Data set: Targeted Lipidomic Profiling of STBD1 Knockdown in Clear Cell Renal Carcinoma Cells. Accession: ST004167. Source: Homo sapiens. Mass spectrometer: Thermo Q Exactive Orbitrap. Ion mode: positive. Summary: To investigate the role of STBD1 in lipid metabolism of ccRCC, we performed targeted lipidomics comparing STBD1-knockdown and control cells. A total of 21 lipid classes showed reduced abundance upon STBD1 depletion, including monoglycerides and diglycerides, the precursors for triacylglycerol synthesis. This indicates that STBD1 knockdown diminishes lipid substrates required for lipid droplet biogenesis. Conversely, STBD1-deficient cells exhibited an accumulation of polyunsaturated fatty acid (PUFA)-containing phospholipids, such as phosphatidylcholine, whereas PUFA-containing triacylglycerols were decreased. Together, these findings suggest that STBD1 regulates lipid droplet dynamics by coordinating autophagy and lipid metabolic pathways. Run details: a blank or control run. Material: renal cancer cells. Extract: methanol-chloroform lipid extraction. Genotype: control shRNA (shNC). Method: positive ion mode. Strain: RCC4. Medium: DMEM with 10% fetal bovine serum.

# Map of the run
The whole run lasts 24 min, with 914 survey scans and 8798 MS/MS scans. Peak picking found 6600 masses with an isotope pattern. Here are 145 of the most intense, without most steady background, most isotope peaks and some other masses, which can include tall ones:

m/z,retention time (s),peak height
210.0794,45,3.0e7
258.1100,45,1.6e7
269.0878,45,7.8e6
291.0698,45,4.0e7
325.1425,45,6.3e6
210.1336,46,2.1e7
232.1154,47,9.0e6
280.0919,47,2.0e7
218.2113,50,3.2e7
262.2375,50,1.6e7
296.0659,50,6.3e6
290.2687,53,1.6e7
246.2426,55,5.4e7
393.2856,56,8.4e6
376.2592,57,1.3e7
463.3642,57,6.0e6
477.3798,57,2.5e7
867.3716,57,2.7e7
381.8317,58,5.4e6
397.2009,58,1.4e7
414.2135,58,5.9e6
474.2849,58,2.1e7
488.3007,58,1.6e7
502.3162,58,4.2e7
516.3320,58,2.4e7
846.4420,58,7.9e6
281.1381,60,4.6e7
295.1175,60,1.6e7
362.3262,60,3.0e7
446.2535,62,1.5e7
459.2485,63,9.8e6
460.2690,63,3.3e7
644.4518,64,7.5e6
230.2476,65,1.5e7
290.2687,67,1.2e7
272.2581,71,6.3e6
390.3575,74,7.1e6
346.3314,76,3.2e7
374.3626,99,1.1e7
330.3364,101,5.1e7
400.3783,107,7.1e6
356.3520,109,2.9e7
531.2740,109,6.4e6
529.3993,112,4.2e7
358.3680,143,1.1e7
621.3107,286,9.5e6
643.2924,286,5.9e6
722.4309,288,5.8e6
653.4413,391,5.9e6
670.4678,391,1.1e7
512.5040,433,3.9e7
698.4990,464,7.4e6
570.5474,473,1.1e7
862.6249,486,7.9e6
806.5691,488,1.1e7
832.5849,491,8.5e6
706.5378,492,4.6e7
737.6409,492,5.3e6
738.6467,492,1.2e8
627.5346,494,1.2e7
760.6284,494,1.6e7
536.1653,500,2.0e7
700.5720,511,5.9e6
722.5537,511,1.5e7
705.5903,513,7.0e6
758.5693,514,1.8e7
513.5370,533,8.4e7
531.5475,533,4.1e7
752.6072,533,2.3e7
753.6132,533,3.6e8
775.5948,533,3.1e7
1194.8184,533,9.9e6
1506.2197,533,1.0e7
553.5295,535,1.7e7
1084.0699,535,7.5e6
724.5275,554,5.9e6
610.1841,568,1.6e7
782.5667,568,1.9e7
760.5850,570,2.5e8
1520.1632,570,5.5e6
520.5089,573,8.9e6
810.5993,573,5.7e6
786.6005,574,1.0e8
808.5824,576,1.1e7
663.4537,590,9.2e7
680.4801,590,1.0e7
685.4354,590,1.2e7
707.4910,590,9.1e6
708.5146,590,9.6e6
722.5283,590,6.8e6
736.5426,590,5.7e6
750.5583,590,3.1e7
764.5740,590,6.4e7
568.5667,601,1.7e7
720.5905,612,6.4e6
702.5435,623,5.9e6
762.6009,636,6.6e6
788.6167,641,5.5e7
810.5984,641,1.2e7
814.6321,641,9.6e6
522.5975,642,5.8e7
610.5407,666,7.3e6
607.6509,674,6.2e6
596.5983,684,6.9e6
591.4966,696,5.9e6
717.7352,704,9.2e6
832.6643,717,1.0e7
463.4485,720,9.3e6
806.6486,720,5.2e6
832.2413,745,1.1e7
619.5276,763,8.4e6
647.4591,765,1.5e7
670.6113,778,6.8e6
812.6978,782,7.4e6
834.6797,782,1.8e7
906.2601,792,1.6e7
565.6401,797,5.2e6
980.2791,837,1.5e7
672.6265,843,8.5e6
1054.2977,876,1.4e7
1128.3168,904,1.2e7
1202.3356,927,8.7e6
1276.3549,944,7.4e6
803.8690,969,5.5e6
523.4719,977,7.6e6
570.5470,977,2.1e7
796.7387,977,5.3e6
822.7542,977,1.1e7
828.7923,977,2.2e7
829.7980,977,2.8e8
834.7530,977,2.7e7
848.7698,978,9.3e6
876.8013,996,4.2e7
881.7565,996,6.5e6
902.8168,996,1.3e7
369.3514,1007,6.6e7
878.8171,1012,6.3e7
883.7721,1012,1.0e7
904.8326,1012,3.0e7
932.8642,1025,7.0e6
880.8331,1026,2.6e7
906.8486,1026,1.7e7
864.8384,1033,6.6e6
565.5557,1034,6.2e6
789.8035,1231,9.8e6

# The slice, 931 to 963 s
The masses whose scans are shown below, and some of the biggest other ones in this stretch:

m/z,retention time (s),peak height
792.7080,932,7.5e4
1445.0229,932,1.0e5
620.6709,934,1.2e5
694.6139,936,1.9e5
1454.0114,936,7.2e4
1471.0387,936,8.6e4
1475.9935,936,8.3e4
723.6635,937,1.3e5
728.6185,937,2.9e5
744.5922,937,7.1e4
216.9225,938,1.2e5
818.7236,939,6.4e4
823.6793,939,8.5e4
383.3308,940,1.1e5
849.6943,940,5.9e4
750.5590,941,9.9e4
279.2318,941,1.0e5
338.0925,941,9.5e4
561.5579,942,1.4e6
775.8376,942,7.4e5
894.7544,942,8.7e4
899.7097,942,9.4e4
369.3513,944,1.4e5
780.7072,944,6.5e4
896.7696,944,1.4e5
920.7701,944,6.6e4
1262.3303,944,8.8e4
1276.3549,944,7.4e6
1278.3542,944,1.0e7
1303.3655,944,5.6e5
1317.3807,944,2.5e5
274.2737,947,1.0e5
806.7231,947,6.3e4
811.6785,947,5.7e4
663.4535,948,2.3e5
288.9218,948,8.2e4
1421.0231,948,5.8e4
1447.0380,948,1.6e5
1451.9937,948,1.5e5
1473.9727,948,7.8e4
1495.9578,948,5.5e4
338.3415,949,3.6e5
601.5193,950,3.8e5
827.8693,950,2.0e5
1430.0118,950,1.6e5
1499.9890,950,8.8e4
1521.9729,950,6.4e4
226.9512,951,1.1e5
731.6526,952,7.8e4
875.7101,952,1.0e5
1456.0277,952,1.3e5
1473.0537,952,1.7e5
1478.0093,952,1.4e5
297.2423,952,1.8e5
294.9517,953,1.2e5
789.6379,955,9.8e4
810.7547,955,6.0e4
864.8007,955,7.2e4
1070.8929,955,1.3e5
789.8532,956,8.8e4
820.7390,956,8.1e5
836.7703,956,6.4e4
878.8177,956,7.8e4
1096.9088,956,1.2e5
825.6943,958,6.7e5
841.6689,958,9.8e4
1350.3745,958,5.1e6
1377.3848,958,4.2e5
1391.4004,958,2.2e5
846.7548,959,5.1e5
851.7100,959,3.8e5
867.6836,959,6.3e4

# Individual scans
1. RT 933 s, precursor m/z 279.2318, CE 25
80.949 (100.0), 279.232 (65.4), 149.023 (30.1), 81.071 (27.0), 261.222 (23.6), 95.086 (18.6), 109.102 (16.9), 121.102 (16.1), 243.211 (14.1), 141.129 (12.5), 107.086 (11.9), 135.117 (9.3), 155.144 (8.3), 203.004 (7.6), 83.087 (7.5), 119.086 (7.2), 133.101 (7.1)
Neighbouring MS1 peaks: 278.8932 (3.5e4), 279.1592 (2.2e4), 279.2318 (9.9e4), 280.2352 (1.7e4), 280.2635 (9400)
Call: The ion is C18H31O2+. Class: Fatty Acyls.
Peak formulas, by exact mass: 279.232 precursor | 261.222 C18H29O+ (loss of H2O) | 243.211 C18H27+ (loss of 2 H2O) | 155.144 C10H19O+ (loss of C8H12O) | 141.129 C9H17O+ (loss of C9H14O) | 135.117 C10H15+ (loss of C8H16O2) | 133.101 C10H13+ (loss of C8H18O2) | 121.102 C9H13+ (loss of C9H18O2) | 119.086 C9H11+ (loss of C9H20O2) | 109.102 C8H13+ (loss of C10H18O2) | 107.086 C8H11+ (loss of C10H20O2) | 95.086 C7H11+ (loss of C11H20O2) | 83.087 C6H11+ (loss of C12H20O2) | 81.071 C6H9+ (loss of C12H22O2)

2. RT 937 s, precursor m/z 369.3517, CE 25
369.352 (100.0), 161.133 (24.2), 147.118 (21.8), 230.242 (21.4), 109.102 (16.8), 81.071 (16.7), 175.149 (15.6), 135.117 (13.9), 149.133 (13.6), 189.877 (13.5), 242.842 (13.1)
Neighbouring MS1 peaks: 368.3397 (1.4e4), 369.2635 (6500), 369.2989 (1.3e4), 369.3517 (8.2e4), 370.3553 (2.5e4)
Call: Tentative composition C27H45+.
Chance of each structure for C27H44 [M+H]+: 9,10-seco-5,7,10(19)-cholestatriene, C=C1CCCCC1=CC=C1CCCC2(C)C1CCC2C(C)CCCC(C)C: 0.16 | C=CC(C(C)C)C(C)C1CCC2C3CC=C4CCCCC4(C)C3CCC12C: 0.07 | C=C(CCCC(C)C)C1CCC2C3CC=C4CCCCC4(C)C3CCC12C: 0.06 | CC(CCCC1CC1)C1CCC2C3CC=C4CCCCC4(C)C3CCC12C: 0.05 | CC(C)=CCCC(C)C1CCC2C3CC=C4CCCCC4(C)C3CCC12C: 0.05 | something else: 0.61
Peak formulas, by exact mass: 369.352 precursor | 175.149 C13H19+ (loss of C14H26) | 161.133 C12H17+ | 149.133 C11H17+ | 147.118 C11H15+ | 135.117 C10H15+ | 109.102 C8H13+ | 81.071 C6H9+

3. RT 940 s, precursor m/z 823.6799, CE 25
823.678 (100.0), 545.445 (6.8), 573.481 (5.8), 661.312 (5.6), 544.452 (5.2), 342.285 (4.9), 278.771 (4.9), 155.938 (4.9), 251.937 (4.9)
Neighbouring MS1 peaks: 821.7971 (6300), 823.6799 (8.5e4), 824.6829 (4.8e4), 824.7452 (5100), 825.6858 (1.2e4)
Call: Tentative composition C51H92NaO6+. A better scan would help confirm this.

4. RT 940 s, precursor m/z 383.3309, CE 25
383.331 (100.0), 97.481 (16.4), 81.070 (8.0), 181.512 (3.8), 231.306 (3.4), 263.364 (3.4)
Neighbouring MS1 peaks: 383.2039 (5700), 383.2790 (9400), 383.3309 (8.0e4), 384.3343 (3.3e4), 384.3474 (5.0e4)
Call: Tentative composition C27H43O+. A better scan would help confirm this.

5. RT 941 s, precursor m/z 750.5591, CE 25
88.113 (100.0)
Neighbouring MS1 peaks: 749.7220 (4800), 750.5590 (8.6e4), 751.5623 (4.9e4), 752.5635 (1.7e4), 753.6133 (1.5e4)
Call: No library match. Formula candidates: C47H77NO4P+ 0.12. Fragments with one fitting formula: 88.113 C5H14N+.

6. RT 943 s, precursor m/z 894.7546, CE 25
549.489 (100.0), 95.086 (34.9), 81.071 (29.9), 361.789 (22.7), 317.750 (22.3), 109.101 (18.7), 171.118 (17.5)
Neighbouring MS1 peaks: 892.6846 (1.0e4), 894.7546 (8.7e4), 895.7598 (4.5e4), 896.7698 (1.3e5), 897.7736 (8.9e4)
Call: Ion C57H100NO6+, likely [M+NH4]+ of C57H96O6; structure open.
Peak formulas, by exact mass: 549.489 C35H65O4+ | 171.118 C13H15+ | 109.101 C8H13+ | 95.086 C7H11+ | 81.071 C6H9+

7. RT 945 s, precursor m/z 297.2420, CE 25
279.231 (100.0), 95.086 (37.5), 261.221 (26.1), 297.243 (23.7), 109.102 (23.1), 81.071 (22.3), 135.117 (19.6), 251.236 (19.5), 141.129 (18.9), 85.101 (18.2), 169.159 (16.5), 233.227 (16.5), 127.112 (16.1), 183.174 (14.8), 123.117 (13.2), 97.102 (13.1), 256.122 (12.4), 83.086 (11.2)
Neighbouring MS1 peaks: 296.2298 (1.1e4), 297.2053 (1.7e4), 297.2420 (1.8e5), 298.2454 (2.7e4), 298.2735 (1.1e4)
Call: The ion is C18H33O3+.
Peak formulas, by exact mass: 297.243 precursor | 233.227 C17H29+ (loss of CH2O2 + H2O) | 183.174 C12H23O+ (loss of C6H10O2) | 169.159 C11H21O+ (loss of C7H12O2) | 141.129 C9H17O+ (loss of C9H16O2) | 135.117 C10H15+ (loss of C8H18O3) | 127.112 C8H15O+ (loss of C10H18O2) | 123.117 C9H15+ (loss of C9H18O3) | 109.102 C8H13+ (loss of C10H20O3) | 97.102 C7H13+ | 95.086 C7H11+ | 85.101 C6H13+ | 83.086 C6H11+ | 81.071 C6H9+

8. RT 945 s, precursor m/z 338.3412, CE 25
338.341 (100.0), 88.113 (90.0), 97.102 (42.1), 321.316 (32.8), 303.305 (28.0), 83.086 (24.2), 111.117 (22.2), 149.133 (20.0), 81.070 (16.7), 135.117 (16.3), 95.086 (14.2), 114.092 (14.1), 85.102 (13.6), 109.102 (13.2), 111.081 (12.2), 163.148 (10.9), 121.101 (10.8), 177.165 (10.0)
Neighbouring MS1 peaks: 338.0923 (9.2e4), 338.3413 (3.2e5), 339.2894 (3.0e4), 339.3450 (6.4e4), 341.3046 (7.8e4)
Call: Ion C22H44NO+, likely [M+H]+ of C22H43NO; structure open. Class: Fatty Acyls.
Peak formulas, by exact mass: 338.341 precursor | 321.316 C22H41O+ (loss of NH3) | 177.165 C13H21+ | 163.148 C12H19+ | 149.133 C11H17+ | 135.117 C10H15+ | 121.101 C9H13+ | 114.092 C6H12NO+ | 111.117 C8H15+ | 111.081 C7H11O+ | 109.102 C8H13+ | 97.102 C7H13+ | 95.086 C7H11+ | 88.113 C5H14N+ | 85.102 C6H13+ | 83.086 C6H11+ | 81.070 C6H9+

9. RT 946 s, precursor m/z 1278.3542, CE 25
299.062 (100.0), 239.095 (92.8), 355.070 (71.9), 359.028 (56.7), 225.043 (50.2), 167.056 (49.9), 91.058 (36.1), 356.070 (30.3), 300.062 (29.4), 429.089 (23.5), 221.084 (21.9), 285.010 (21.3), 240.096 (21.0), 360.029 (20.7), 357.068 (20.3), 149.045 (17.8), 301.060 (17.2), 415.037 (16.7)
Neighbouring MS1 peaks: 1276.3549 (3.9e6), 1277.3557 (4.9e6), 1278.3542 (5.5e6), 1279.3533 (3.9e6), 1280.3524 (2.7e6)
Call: Likely siloxane background ion.

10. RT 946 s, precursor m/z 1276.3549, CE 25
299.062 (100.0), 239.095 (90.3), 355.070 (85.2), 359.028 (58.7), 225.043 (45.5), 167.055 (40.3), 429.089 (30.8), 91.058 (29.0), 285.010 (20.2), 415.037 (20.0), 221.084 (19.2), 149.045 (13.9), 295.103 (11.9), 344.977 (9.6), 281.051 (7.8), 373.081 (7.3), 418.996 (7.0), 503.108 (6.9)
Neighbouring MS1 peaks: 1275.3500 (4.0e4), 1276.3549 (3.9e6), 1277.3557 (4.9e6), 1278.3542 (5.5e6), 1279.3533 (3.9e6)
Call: Likely siloxane background ion.

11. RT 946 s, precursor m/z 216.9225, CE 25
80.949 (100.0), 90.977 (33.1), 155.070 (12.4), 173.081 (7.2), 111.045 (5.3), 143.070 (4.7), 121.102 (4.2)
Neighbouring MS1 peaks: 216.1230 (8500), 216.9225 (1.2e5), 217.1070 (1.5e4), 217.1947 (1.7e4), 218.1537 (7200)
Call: Probably not a sample metabolite as such: salt cluster ion, C2H2O4ClNa4+.

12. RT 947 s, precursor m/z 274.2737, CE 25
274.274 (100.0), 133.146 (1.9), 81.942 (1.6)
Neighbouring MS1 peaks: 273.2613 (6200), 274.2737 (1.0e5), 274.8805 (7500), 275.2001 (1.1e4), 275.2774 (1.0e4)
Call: Tentative composition C16H36NO2+. A better scan would help confirm this.

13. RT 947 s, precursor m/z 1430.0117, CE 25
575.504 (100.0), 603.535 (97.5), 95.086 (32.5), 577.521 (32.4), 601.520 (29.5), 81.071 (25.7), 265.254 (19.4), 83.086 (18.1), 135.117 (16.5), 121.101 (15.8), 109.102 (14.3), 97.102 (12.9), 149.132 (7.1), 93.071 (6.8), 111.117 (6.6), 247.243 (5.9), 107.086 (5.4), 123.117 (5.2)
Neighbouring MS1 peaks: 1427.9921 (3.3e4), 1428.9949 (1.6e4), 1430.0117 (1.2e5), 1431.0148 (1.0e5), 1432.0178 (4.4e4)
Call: The ion is C79H147O17P2+. Some main peaks are unassigned, so the spectrum may be mixed.

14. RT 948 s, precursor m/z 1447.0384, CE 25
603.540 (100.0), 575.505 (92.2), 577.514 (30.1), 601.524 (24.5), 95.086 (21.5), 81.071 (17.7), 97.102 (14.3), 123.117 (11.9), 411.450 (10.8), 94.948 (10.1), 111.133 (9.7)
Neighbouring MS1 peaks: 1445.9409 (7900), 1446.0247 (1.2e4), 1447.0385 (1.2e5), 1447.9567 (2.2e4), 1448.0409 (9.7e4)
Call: Elutes with scan 13, and the two masses fit one molecule, C79H146O17P2, as [M+H]+ there and [M+NH4]+ here. So this ion is probably C79H150NO17P2+.

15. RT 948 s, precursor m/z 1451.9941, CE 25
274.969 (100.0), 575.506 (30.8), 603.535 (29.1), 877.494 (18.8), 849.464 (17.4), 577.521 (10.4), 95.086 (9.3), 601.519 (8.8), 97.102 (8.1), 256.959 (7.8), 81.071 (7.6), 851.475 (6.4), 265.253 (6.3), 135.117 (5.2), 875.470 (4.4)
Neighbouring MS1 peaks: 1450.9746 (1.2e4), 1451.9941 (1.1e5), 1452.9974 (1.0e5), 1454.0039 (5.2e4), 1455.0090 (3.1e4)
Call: Elutes with scan 14, and the two masses fit one molecule, C79H146O17P2, as [M+NH4]+ there and [M+Na]+ here. So this ion is probably C79H146NaO17P2+.

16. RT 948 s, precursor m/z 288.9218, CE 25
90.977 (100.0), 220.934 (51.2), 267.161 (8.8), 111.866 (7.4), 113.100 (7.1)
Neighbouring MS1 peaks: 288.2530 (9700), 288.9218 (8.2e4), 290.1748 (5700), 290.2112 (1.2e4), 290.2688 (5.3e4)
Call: Likely inorganic or metal-containing ion.

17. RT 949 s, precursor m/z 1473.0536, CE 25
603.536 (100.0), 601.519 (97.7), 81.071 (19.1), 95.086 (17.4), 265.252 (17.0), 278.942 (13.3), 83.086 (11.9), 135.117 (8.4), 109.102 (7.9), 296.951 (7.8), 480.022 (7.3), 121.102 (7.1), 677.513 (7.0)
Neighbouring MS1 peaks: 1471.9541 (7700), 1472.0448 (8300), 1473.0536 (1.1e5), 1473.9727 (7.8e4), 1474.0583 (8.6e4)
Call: The ion is C81H152NO17P2+. Some main peaks are unassigned, so the spectrum may be mixed.

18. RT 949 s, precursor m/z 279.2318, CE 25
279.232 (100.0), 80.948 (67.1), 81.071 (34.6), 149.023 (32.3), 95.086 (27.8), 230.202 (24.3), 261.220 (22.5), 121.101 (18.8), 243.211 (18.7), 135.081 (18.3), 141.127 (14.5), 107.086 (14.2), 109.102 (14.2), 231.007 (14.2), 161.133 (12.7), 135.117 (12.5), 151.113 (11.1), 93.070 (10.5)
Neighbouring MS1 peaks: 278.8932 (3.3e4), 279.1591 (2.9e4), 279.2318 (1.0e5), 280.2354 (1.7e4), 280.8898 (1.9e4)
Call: The ion is C18H31O2+.
Peak formulas, by exact mass: 279.232 precursor | 243.211 C18H27+ (loss of 2 H2O) | 161.133 C12H17+ (loss of C6H14O2) | 151.113 C10H15O+ (loss of C8H16O) | 141.127 C9H17O+ (loss of C9H14O) | 135.117 C10H15+ (loss of C8H16O2) | 135.081 C9H11O+ (loss of C9H20O) | 121.101 C9H13+ (loss of C9H18O2) | 109.102 C8H13+ (loss of C10H18O2) | 107.086 C8H11+ (loss of C10H20O2) | 95.086 C7H11+ (loss of C11H20O2) | 93.070 C7H9+ (loss of C11H22O2) | 81.071 C6H9+ (loss of C12H22O2)

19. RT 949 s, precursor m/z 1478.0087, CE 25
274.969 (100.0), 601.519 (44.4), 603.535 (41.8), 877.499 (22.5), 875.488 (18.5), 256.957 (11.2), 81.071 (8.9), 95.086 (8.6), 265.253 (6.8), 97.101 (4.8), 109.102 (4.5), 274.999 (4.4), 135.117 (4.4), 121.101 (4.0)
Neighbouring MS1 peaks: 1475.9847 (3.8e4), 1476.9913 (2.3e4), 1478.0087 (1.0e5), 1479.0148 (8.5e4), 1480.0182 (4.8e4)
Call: Comes out with scan 17, and the two masses fit one molecule, C81H148O17P2, as [M+NH4]+ there and [M+Na]+ here. Tentatively the lipid CL 72:5 (C81H148O17P2, [M+Na]+). Some main peaks are unassigned, so the spectrum may be mixed.

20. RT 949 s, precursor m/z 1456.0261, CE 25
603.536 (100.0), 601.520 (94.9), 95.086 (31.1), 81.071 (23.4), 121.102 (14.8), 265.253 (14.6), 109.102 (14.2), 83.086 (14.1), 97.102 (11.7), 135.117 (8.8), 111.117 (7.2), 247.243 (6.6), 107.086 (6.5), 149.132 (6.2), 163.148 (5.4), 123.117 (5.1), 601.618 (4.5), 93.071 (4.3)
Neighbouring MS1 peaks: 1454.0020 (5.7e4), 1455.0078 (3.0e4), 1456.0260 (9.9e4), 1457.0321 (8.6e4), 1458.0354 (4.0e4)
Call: Comes out with scan 19, and the two masses fit one molecule, C81H148O17P2, as [M+Na]+ there and [M+H]+ here. So this ion is probably C81H149O17P2+.

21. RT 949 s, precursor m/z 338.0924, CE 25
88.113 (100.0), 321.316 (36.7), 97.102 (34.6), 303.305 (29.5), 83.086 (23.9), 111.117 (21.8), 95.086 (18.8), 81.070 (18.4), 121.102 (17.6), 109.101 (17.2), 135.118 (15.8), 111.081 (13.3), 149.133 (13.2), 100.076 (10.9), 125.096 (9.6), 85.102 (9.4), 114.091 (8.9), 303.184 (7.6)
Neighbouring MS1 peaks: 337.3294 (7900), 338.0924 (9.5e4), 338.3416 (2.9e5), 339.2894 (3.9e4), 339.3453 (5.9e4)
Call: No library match. No confident formula. Fragments with one fitting formula: 135.118 C10H15+, 125.096 C8H13O+, 121.102 C9H13+, 111.117 C8H15+, 111.081 C7H11O+, 109.101 C8H13+, 100.076 C5H10NO+, 97.102 C7H13+, 95.086 C7H11+, 88.113 C5H14N+, 85.102 C6H13+, 83.086 C6H11+, 81.070 C6H9+. The spectrum may be mixed.

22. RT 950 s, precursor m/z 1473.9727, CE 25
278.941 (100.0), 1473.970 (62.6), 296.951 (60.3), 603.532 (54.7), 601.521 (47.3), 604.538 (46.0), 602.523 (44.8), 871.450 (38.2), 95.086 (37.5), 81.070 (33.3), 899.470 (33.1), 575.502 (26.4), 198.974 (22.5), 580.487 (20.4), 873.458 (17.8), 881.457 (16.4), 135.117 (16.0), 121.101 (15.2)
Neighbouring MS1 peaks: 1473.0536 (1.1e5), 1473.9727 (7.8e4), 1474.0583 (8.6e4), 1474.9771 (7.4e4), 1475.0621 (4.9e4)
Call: Comes out with scan 14, and the two masses fit one molecule, C79H146O17P2, as [M+NH4]+ there and [M+2Na-H]+ here. Going by this scan only: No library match. No confident formula. Fragments with one fitting formula: 121.101 C9H13+, 95.086 C7H11+, 81.070 C6H9+. The spectrum may be mixed.

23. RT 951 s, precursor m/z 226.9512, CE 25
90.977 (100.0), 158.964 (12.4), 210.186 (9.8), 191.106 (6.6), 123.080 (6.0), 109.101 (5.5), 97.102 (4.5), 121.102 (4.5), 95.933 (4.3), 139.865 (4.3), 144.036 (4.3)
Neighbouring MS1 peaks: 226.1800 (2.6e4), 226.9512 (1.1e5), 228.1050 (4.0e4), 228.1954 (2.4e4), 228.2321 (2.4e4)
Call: Likely salt cluster ion.

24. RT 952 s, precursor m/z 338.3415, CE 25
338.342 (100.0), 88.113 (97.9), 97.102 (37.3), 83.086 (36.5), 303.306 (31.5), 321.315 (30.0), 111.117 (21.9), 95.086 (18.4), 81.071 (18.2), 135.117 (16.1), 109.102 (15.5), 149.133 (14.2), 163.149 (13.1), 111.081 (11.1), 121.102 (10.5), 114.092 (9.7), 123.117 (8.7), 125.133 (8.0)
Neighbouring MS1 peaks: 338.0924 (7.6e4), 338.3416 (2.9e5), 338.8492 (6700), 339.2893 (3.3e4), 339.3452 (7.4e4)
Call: Ion C22H44NO+, likely [M+H]+ of C22H43NO; structure open. Class: Fatty Acyls.
Peak formulas, by exact mass: 338.342 precursor | 303.306 C22H39+ (loss of H2O + NH3) | 163.149 C12H19+ | 149.133 C11H17+ | 135.117 C10H15+ | 125.133 C9H17+ | 123.117 C9H15+ | 121.102 C9H13+ | 114.092 C6H12NO+ | 111.117 C8H15+ | 111.081 C7H11O+ | 109.102 C8H13+ | 97.102 C7H13+ | 95.086 C7H11+ | 88.113 C5H14N+ | 83.086 C6H11+ | 81.071 C6H9+

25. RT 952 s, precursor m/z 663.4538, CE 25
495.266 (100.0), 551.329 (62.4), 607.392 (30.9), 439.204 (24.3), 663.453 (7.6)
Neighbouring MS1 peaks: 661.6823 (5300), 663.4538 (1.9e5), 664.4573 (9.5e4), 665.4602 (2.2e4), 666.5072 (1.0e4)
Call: [M+H]+ of C42H63O4P, probably Tris(2,4-di-tert-butylphenyl)phosphate, CC(C)(C)c1ccc(OP(=O)(Oc2ccc(C(C)(C)C)cc2C(C)(C)C)Oc2ccc(C(C)(C)C)cc2C(C)(C)C)c(C(C)(C)C)c1.

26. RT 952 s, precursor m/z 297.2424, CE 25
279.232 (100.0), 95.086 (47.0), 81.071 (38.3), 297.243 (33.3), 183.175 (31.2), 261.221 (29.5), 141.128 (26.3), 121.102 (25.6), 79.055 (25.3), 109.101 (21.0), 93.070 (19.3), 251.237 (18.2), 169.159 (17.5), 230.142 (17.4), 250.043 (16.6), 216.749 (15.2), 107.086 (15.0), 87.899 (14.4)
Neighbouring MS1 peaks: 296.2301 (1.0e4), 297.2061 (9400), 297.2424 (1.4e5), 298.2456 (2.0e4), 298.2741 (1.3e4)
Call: The ion is C18H33O3+.
Peak formulas, by exact mass: 297.243 precursor | 183.175 C12H23O+ (loss of C6H10O2) | 169.159 C11H21O+ (loss of C7H12O2) | 141.128 C9H17O+ (loss of C9H16O2) | 121.102 C9H13+ (loss of C9H20O3) | 109.101 C8H13+ (loss of C10H20O3) | 107.086 C8H11+ (loss of C10H22O3) | 95.086 C7H11+ | 93.070 C7H9+ | 81.071 C6H9+ | 79.055 C6H7+

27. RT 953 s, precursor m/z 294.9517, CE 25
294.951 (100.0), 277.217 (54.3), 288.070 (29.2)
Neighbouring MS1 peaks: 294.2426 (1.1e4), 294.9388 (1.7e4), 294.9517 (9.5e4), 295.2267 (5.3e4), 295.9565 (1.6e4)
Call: Likely inorganic or metal-containing ion. A better scan would help confirm this.

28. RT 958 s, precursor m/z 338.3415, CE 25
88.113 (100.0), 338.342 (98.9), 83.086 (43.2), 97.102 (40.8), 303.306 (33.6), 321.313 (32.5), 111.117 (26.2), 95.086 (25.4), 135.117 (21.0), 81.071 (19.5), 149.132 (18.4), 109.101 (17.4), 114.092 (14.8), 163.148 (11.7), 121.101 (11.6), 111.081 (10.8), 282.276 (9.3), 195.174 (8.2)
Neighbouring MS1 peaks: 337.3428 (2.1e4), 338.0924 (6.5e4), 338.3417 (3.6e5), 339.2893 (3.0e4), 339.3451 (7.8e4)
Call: Ion C22H44NO+, likely [M+H]+ of C22H43NO; structure open.
Peak formulas, by exact mass: 338.342 precursor | 303.306 C22H39+ (loss of H2O + NH3) | 149.132 C11H17+ | 135.117 C10H15+ | 121.101 C9H13+ | 114.092 C6H12NO+ | 111.117 C8H15+ | 111.081 C7H11O+ | 109.101 C8H13+ | 97.102 C7H13+ | 95.086 C7H11+ | 88.113 C5H14N+ | 83.086 C6H11+ | 81.071 C6H9+

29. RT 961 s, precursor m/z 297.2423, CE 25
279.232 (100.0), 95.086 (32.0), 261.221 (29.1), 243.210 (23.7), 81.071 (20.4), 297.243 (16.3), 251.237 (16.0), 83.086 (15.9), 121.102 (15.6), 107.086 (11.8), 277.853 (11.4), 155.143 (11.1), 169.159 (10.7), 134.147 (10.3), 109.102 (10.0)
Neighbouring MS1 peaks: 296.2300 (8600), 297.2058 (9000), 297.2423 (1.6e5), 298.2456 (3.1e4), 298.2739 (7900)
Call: The ion is C18H33O3+.

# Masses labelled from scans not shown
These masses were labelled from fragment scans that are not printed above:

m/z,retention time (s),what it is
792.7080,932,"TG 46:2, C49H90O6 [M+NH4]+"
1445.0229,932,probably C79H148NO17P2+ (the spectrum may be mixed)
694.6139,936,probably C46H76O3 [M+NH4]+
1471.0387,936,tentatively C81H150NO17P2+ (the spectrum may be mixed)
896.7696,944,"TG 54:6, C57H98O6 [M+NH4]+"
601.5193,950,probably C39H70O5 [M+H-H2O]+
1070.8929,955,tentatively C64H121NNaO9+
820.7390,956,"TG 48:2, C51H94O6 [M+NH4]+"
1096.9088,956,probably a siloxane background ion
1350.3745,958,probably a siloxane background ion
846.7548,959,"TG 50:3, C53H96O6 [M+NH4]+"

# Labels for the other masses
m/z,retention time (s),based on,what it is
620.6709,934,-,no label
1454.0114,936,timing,probably [M+H]+ of the molecule that gives 1471.0387 (tentatively C81H146O17P2)
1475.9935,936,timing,probably [M+Na]+ of the molecule that gives 1471.0387 (tentatively C81H146O17P2)
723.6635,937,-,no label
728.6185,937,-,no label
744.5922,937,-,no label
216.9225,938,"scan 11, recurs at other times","probably a salt cluster ion (perhaps background, or a peak's tail)"
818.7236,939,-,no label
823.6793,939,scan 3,tentatively C51H92NaO6+
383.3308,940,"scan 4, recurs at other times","tentatively C27H43O+ (perhaps background, or a peak's tail)"
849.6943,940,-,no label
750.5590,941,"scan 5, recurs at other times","no label (perhaps background, or a peak's tail)"
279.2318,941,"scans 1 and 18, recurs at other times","C18H31O2+ (perhaps background, or a peak's tail)"
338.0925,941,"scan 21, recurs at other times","no label (perhaps background, or a peak's tail)"
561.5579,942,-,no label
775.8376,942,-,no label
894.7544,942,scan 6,probably C57H96O6 [M+NH4]+
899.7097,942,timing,probably [M+Na]+ of the molecule that gives 894.7544 (C57H96O6)
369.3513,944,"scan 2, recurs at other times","tentatively C27H45+ (perhaps background, or a peak's tail)"
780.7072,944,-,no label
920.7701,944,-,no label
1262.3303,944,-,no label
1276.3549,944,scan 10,probably a siloxane background ion
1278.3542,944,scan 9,probably a siloxane background ion
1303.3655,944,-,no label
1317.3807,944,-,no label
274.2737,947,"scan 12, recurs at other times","tentatively C16H36NO2+ (perhaps background, or a peak's tail)"
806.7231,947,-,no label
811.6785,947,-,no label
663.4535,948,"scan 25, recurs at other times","likely Tris(2,4-di-tert-butylphenyl)phosphate, C42H63O4P [M+H]+, usually a lab contaminant (perhaps background, or a peak's tail)"
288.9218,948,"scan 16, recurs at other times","probably an inorganic or metal-containing ion (perhaps background, or a peak's tail)"
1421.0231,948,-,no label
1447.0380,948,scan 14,probably C79H146O17P2 [M+NH4]+ (the spectrum may be mixed)
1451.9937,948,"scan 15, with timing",probably [M+Na]+ of the molecule that gives 1447.0380 (C79H146O17P2)
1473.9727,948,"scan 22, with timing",probably [M+2Na-H]+ of the molecule that gives 1447.0380 (C79H146O17P2)
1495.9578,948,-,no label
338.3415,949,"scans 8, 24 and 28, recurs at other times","probably C22H43NO [M+H]+ (perhaps background, or a peak's tail)"
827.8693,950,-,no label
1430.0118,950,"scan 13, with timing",probably [M+H]+ of the molecule that gives 1447.0380 (C79H146O17P2)
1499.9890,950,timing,probably [M+2Na-H]+ of the molecule that gives 1478.0093 (tentatively CL 72:5)
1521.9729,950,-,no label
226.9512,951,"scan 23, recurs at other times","probably a salt cluster ion (perhaps background, or a peak's tail)"
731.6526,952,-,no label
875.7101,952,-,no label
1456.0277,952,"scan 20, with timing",probably [M+H]+ of the molecule that gives 1478.0093 (tentatively CL 72:5)
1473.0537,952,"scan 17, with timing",probably [M+NH4]+ of the molecule that gives 1478.0093 (tentatively CL 72:5)
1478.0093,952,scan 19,"tentatively CL 72:5, C81H148O17P2 [M+Na]+ (the spectrum may be mixed)"
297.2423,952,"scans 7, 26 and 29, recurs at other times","C18H33O3+ (perhaps background, or a peak's tail)"
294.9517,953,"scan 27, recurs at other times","probably an inorganic or metal-containing ion (perhaps background, or a peak's tail)"
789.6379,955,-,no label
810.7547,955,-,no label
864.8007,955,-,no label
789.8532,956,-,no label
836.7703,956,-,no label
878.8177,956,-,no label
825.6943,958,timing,probably [M+Na]+ of the molecule that gives 820.7390 (TG 48:2)
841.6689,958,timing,probably [M+K]+ of the molecule that gives 820.7390 (TG 48:2)
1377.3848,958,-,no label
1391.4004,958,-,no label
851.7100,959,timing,probably [M+Na]+ of the molecule that gives 846.7548 (TG 50:3)
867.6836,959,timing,probably [M+K]+ of the molecule that gives 846.7548 (TG 50:3)

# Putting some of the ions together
- At 936 s, 3 masses probably come from one molecule, C81H146O17P2: 1471.0387 [M+NH4]+, 1454.0114 [M+H]+ and 1475.9935 [M+Na]+.
- At 942 s, 2 masses probably come from one molecule, C57H96O6: 894.7544 [M+NH4]+ and 899.7097 [M+Na]+.
- At 948 s, 4 masses probably come from one molecule, C79H146O17P2: 1447.0380 [M+NH4]+, 1430.0118 [M+H]+, 1451.9937 [M+Na]+ and 1473.9727 [M+2Na-H]+.
- At 952 s, 4 masses probably come from one molecule, tentatively CL 72:5 (C81H148O17P2): 1478.0093 [M+Na]+, 1456.0277 [M+H]+, 1473.0537 [M+NH4]+ and 1499.9890 [M+2Na-H]+.
- At 956 s, 3 masses probably come from one molecule, TG 48:2 (C51H94O6): 820.7390 [M+NH4]+, 825.6943 [M+Na]+ and 841.6689 [M+K]+.
- At 959 s, 3 masses probably come from one molecule, TG 50:3 (C53H96O6): 846.7548 [M+NH4]+, 851.7100 [M+Na]+ and 867.6836 [M+K]+.